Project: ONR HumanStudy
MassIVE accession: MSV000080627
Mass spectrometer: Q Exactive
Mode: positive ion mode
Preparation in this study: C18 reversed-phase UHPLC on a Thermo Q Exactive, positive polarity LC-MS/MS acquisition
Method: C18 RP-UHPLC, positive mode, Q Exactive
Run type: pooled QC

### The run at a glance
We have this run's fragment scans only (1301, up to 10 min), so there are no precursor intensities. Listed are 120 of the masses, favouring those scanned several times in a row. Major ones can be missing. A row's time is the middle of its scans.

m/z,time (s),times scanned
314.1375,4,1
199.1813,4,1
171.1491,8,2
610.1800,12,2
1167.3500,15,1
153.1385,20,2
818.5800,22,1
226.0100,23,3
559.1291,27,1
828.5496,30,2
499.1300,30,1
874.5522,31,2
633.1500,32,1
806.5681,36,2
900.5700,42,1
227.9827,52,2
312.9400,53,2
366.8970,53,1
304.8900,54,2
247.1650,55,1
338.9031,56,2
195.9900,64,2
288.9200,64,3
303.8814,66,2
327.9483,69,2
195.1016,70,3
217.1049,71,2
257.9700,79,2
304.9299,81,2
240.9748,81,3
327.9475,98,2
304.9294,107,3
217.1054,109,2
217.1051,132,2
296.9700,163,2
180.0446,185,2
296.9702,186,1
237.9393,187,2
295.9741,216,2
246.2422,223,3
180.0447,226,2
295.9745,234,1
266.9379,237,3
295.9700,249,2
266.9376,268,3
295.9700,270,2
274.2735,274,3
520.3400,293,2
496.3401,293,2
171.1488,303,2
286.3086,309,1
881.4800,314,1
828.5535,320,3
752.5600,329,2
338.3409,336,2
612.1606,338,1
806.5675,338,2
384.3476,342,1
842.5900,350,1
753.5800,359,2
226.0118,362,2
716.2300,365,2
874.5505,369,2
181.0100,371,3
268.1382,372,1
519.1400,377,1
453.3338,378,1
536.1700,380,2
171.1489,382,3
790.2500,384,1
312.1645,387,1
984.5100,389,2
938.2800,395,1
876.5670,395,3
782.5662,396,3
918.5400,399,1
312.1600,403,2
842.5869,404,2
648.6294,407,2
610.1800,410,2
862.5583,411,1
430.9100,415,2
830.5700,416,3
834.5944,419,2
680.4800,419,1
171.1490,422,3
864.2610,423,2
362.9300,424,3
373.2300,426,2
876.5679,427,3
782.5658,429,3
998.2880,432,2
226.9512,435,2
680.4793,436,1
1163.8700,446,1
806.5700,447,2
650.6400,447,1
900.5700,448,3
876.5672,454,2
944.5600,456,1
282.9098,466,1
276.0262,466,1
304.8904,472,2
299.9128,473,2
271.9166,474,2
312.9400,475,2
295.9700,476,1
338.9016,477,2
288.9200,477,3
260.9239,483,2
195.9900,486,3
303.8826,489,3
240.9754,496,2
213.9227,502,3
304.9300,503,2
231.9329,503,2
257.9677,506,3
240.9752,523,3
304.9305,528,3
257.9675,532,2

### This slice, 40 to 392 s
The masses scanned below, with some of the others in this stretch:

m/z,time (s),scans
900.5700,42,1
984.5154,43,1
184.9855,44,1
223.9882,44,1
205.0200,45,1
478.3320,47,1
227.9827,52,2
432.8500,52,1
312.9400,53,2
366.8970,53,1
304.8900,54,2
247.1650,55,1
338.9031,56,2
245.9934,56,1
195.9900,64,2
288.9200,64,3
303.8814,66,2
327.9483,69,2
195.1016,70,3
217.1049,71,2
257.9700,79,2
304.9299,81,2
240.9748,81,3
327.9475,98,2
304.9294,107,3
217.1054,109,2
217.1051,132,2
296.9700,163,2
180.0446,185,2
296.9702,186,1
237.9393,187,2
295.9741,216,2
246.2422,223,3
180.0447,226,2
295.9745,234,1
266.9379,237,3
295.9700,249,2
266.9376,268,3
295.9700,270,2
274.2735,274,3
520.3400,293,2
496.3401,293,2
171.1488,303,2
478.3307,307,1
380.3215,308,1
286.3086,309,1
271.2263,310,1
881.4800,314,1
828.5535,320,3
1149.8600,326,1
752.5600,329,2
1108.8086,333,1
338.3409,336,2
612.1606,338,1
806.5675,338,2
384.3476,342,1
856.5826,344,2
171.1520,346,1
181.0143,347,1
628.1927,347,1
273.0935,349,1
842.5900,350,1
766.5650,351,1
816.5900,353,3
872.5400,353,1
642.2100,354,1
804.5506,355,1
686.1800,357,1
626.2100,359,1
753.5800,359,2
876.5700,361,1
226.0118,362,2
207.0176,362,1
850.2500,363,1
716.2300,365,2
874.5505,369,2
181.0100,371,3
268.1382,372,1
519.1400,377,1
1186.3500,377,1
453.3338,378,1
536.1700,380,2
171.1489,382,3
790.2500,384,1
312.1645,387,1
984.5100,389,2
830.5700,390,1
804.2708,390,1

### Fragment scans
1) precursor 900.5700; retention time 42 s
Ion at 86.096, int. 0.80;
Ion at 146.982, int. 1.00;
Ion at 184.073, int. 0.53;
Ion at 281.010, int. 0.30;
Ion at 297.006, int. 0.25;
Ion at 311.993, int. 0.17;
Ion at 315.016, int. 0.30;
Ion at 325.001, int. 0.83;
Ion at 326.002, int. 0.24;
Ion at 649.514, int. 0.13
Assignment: Best ion formula, uncertain: C49H84NNaO10P+. This ion alone may not settle the call. Confidence 0.80.
Peak assignments: 86.096 = C5H12N+; 146.982 = C2H5NaO4P+

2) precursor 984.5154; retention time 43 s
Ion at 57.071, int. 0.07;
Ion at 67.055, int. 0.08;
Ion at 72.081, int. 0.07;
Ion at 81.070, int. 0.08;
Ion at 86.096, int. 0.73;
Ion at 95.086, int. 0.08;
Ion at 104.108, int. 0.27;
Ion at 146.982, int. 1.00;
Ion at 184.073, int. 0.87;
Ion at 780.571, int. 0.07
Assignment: Unknown.

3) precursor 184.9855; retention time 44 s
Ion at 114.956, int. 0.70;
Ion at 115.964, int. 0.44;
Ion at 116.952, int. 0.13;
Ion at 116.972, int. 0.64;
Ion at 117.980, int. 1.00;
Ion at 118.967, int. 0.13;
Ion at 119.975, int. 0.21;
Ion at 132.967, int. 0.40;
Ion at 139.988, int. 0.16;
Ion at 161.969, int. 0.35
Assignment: Likely inorganic or metal-containing ion. Confidence 0.80.

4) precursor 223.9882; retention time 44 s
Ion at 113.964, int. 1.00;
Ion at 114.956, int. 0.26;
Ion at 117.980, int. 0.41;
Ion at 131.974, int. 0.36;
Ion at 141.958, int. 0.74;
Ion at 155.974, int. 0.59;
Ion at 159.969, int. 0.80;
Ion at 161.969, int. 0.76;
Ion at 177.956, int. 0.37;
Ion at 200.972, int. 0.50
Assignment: Likely inorganic or metal-containing ion. Confidence 0.80.

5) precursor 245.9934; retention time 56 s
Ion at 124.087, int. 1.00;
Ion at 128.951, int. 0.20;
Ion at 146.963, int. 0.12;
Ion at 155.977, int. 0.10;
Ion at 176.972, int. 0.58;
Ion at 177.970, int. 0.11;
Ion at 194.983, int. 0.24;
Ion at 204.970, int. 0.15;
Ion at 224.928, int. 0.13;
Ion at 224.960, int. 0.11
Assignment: Likely inorganic or metal-containing ion. Confidence 0.80.

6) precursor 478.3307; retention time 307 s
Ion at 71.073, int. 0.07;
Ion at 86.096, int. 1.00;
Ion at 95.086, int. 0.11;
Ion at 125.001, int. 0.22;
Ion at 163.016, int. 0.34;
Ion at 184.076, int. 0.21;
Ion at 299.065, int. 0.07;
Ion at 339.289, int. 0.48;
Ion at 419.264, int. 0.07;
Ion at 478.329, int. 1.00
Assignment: Best ion formula, uncertain: C24H49NO6P+. This ion alone may not settle the call. Confidence 0.76.
Peak assignments: 86.096 = C5H12N+; 95.086 = C7H11+; 125.001 = C2H6O4P+; 184.076 = C12H10NO+; 339.289 = C21H39O3+ loss of C3H10NO3P; 478.329 = precursor

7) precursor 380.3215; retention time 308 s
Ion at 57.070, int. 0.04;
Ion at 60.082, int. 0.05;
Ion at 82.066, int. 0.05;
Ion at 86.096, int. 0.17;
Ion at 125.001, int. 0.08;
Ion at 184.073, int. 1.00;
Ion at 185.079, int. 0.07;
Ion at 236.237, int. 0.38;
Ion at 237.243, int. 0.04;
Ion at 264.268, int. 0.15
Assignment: Unknown.

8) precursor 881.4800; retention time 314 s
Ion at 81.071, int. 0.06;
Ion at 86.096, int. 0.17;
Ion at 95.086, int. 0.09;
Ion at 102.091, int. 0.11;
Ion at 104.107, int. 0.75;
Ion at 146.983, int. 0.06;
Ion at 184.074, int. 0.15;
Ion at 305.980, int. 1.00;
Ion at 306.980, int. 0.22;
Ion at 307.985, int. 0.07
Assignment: No confident match or formula.

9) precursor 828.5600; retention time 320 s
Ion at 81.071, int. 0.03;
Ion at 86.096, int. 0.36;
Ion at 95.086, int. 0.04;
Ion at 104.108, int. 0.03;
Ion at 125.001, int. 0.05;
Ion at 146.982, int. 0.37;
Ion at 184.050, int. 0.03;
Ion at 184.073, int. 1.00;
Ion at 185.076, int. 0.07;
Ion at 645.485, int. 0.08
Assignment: Probably PC 40:9, C48H78NO8P, as [M+H]+. Confidence 0.83.
Peak assignments: 86.096 = C5H12N+; 125.001 = C2H6O4P+; 184.073 = C5H15NO4P+

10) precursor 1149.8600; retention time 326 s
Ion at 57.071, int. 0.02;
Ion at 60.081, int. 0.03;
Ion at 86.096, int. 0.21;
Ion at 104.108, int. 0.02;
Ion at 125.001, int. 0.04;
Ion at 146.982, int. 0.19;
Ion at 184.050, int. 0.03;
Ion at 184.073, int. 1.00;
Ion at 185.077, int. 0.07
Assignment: Probably LPC O-22:1, C30H62NO6P, as [2M+Na]+. This ion alone may not settle the call. Confidence 0.74.
Peak assignments: 86.096 = C5H12N+

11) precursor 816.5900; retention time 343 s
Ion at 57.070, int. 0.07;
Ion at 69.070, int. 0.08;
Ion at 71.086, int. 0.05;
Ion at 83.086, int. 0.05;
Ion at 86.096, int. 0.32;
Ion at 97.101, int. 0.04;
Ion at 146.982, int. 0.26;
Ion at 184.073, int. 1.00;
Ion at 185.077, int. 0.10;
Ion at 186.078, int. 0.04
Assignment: Best ion formula, uncertain: C48H83NO7P+. This ion alone may not settle the call. Confidence 0.56.
Peak assignments: 57.070 = C4H9+; 69.070 = C5H9+; 71.086 = C5H11+; 83.086 = C6H11+; 86.096 = C5H12N+; 97.101 = C7H13+; 184.073 = C5H15NO4P+

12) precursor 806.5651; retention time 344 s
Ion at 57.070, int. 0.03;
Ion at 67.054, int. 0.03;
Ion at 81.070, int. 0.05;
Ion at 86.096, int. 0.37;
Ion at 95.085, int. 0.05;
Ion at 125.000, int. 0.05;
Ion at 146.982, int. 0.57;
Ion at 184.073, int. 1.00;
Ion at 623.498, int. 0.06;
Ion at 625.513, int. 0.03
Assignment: Best ion formula, uncertain: C44H82NNaO8P+. Confidence 0.78. Class: Glycerophospholipids. A better scan would help confirm this.
Peak assignments: 81.070 = C6H9+; 86.096 = C5H12N+; 95.085 = C7H11+; 146.982 = C2H5NaO4P+

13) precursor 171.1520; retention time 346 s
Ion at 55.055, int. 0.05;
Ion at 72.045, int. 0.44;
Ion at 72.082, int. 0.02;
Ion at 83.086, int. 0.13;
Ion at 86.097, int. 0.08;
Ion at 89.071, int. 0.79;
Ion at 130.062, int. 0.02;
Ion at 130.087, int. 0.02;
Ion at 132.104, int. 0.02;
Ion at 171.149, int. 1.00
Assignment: Unassigned.

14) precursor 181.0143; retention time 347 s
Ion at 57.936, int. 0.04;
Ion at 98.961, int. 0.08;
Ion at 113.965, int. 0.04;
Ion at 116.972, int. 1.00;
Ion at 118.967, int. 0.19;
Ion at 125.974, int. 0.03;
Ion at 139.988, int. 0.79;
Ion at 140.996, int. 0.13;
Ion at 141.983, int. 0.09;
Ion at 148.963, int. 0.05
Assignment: Likely inorganic or metal-containing ion. Confidence 0.80.

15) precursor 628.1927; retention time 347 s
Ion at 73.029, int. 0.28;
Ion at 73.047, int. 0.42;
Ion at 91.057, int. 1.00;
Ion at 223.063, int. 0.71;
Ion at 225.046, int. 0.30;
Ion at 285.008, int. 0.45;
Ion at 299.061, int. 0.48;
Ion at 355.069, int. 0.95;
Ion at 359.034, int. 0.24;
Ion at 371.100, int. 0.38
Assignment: Likely siloxane background ion. Confidence 0.95.

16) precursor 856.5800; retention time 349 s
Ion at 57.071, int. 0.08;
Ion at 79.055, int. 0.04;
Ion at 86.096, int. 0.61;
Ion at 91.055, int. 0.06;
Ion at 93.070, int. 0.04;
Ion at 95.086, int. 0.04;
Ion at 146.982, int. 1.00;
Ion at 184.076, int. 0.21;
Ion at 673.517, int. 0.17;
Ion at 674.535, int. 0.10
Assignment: Best ion formula, uncertain: C48H84NNaO8P+. Confidence 0.59. Class: Glycerophospholipids.
Peak assignments: 57.071 = C4H9+; 79.055 = C6H7+; 86.096 = C5H12N+; 91.055 = C7H7+; 93.070 = C7H9+; 95.086 = C7H11+; 146.982 = C2H5NaO4P+; 184.076 = C12H10NO+

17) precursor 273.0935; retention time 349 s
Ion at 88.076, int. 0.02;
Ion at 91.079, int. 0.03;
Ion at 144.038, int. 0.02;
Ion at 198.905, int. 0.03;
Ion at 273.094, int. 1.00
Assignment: Composition C10H18NaO7+; not identified further. This ion alone may not settle the call.

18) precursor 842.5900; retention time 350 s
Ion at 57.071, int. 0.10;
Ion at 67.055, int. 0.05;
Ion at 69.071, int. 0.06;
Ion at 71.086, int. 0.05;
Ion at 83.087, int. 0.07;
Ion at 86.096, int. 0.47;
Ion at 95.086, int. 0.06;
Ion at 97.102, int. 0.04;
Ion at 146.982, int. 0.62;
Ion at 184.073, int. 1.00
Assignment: Tentatively the lipid PC 38:4;O2 (C46H84NO10P, [M+H]+). Confidence 0.56.
Peak assignments: 57.071 = C4H9+; 67.055 = C5H7+; 69.071 = C5H9+; 71.086 = C5H11+; 83.087 = C6H11+; 86.096 = C5H12N+; 95.086 = C7H11+; 184.073 = C5H15NO4P+

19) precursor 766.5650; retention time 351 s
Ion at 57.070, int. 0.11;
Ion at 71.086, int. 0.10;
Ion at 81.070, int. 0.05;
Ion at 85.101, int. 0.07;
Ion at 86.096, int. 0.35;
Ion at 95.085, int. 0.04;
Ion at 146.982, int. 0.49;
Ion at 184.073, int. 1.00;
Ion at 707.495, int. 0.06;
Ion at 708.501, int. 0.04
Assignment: Best ion formula, uncertain: C44H81NO7P+. Confidence 0.79.
Peak assignments: 57.070 = C4H9+; 71.086 = C5H11+; 81.070 = C6H9+; 85.101 = C6H13+; 86.096 = C5H12N+; 95.085 = C7H11+; 184.073 = C5H15NO4P+; 707.495 = C41H72O7P+ loss of C3H9N

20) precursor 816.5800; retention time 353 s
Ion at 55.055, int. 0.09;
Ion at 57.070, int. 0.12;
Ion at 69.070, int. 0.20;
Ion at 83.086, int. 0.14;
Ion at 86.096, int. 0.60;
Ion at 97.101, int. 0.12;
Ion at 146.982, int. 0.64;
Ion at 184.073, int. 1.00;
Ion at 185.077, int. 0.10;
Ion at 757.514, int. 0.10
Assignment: Best ion formula, uncertain: C46H84NNaO7P+. Confidence 0.57. Class: Glycerophospholipids.
Peak assignments: 55.055 = C4H7+; 57.070 = C4H9+; 69.070 = C5H9+; 83.086 = C6H11+; 86.096 = C5H12N+; 97.101 = C7H13+; 146.982 = C2H5NaO4P+; 757.514 = C43H75NaO7P+ loss of C3H9N

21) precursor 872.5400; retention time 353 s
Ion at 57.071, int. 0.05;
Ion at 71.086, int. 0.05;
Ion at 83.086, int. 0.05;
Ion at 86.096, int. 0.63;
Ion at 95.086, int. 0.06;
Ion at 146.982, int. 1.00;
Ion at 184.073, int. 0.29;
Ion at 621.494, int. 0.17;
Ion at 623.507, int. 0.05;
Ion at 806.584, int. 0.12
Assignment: Unassigned.

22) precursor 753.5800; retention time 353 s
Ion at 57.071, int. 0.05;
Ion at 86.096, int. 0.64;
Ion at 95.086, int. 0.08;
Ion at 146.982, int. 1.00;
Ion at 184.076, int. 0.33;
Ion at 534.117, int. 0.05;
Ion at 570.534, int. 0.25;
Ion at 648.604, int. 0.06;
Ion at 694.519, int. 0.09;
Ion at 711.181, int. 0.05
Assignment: Probably SM 36:1;O2, C41H83N2O6P, as [M+Na]+. A better scan would help confirm this. Confidence 0.76.
Peak assignments: 57.071 = C4H9+; 86.096 = C5H12N+; 95.086 = C7H11+; 184.076 = C12H10NO+; 648.604 = C38H83NO4P+ loss of C3NNaO2; 694.519 = C38H74NNaO6P+ loss of C3H9N

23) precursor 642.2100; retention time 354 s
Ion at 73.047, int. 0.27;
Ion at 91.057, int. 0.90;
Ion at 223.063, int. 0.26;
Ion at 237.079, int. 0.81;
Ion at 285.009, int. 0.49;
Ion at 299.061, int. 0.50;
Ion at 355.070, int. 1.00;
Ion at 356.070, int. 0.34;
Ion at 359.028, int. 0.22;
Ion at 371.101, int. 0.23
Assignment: Likely siloxane background ion. Confidence 0.95.

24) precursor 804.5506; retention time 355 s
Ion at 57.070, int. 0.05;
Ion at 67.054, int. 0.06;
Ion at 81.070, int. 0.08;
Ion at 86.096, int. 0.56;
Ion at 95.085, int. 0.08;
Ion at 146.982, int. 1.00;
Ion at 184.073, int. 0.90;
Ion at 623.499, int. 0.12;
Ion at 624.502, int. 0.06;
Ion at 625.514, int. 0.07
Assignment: Best ion formula, uncertain: C44H80NNaO8P+. Confidence 0.88. Class: Glycerophospholipids.
Peak assignments: 57.070 = C4H9+; 67.054 = C5H7+; 81.070 = C6H9+; 86.096 = C5H12N+; 95.085 = C7H11+; 146.982 = C2H5NaO4P+

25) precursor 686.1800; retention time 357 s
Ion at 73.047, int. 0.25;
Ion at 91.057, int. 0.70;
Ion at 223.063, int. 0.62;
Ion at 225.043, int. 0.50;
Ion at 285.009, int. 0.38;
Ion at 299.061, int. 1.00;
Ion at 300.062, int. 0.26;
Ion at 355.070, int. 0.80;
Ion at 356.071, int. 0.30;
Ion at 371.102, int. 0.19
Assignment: Likely siloxane background ion. Confidence 0.95.

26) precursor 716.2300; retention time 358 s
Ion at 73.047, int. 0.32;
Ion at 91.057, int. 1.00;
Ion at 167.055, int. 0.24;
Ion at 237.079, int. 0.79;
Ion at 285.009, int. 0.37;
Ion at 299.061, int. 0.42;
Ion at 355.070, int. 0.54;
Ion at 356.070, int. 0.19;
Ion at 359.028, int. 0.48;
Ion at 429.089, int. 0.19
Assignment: Likely siloxane background ion. Confidence 0.95.

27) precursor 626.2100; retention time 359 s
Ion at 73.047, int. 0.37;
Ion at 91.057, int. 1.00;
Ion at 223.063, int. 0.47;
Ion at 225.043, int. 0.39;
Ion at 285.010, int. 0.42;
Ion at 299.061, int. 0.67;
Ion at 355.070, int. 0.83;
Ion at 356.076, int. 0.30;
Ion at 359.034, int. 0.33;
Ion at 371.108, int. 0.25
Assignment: Likely siloxane background ion. Confidence 0.95.

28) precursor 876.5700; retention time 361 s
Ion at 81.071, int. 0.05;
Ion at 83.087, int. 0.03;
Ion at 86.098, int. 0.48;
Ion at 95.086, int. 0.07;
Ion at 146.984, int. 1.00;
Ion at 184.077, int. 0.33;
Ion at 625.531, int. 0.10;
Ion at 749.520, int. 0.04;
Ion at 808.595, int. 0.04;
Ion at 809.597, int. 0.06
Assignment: Not annotated.

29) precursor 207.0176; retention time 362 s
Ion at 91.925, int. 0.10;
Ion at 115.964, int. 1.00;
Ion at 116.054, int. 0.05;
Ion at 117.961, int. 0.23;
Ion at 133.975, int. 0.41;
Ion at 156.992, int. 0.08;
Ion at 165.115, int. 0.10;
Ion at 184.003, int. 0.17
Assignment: Likely inorganic or metal-containing ion. Confidence 0.80.

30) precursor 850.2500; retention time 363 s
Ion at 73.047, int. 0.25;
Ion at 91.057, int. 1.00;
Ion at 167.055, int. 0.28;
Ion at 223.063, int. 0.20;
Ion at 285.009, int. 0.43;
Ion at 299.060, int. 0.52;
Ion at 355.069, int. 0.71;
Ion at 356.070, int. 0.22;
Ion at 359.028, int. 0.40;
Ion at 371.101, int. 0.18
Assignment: Likely siloxane background ion. Confidence 0.95.

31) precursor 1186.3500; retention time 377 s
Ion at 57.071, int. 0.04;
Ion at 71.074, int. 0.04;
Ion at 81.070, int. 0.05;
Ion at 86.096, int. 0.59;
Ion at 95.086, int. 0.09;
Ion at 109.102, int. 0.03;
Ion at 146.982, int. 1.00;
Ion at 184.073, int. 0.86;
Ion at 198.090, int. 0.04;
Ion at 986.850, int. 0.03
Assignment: No confident match or formula.

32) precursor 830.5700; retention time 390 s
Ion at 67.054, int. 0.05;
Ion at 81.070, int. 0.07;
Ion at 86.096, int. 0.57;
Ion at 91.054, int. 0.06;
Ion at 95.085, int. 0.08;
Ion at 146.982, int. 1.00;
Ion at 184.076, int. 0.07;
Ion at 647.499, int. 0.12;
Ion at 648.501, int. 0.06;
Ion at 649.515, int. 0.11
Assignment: Best ion formula, uncertain: C46H82NNaO8P+. Confidence 0.69. Class: Glycerophospholipids.
Peak assignments: 67.054 = C5H7+; 81.070 = C6H9+; 86.096 = C5H12N+; 91.054 = C7H7+; 95.085 = C7H11+; 146.982 = C2H5NaO4P+; 184.076 = C12H10NO+

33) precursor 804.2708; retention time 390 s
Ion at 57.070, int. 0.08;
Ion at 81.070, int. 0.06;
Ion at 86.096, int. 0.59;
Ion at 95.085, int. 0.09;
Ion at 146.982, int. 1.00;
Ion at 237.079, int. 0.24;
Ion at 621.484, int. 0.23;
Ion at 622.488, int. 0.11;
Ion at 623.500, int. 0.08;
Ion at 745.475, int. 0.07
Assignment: No annotation.

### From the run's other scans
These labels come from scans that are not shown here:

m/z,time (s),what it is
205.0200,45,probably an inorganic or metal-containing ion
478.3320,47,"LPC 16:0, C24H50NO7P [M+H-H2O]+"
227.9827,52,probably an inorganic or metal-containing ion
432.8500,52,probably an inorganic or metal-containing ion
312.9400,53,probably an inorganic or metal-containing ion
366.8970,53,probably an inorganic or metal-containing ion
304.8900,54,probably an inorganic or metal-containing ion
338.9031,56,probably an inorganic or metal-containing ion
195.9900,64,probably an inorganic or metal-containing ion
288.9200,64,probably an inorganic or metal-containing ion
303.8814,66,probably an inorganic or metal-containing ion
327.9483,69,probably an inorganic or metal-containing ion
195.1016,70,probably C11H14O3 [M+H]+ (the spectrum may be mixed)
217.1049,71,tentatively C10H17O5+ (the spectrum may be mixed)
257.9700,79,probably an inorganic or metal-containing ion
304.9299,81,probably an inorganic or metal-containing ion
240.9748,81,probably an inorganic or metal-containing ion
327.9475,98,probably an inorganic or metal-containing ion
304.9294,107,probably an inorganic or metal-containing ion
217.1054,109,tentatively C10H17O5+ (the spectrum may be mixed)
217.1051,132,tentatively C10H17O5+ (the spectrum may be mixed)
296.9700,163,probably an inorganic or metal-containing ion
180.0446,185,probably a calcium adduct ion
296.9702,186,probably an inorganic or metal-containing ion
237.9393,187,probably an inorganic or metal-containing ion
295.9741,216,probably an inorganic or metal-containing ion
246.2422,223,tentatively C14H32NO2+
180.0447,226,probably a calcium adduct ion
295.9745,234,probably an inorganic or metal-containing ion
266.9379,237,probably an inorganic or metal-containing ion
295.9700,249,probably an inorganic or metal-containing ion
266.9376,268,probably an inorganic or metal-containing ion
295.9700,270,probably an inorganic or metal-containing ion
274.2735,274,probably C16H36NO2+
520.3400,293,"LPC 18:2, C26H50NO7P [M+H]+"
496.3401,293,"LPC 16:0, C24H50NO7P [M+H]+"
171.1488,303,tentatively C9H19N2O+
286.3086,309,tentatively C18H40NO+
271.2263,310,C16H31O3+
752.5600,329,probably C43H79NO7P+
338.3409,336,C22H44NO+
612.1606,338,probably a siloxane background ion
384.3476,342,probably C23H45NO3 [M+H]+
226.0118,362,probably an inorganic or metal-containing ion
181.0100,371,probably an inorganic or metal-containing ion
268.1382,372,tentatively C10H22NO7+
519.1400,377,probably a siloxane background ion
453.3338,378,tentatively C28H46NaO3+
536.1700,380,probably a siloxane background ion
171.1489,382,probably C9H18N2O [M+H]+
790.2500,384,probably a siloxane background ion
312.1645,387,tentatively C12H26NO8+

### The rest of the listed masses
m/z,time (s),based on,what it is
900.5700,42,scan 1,tentatively C49H84NNaO10P+
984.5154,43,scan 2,unknown
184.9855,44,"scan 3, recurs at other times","probably an inorganic or metal-containing ion (perhaps background, or a peak's tail)"
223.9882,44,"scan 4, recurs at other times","probably an inorganic or metal-containing ion (perhaps background, or a peak's tail)"
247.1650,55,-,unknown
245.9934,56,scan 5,probably an inorganic or metal-containing ion
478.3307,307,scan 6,tentatively C24H49NO6P+
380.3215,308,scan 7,unknown
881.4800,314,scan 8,unknown
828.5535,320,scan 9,"likely PC 40:9, C48H78NO8P [M+H]+"
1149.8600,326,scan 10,"likely LPC O-22:1, C30H62NO6P [2M+Na]+"
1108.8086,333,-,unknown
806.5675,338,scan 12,tentatively C44H82NNaO8P+
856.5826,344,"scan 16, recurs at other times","tentatively C48H84NNaO8P+ (perhaps background, or a peak's tail)"
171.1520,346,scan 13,unknown
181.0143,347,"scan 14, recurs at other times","probably an inorganic or metal-containing ion (perhaps background, or a peak's tail)"
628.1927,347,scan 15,probably a siloxane background ion
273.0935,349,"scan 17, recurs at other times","probably C10H18NaO7+ (perhaps background, or a peak's tail)"
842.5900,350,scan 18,"tentatively PC 38:4;O2, C46H84NO10P [M+H]+"
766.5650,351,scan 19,tentatively C44H81NO7P+
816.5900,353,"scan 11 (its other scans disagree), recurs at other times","tentatively C48H83NO7P+ (perhaps background, or a peak's tail)"
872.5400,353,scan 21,unknown
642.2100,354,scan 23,probably a siloxane background ion
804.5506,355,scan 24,tentatively C44H80NNaO8P+
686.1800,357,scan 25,probably a siloxane background ion
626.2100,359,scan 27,probably a siloxane background ion
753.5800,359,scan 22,"likely SM 36:1;O2, C41H83N2O6P [M+Na]+"
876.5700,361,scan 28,unknown
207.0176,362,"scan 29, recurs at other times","probably an inorganic or metal-containing ion (perhaps background, or a peak's tail)"
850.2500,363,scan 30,probably a siloxane background ion
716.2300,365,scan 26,probably a siloxane background ion
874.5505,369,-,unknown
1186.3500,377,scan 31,unknown
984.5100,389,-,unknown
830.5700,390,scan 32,tentatively C46H82NNaO8P+
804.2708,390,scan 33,unknown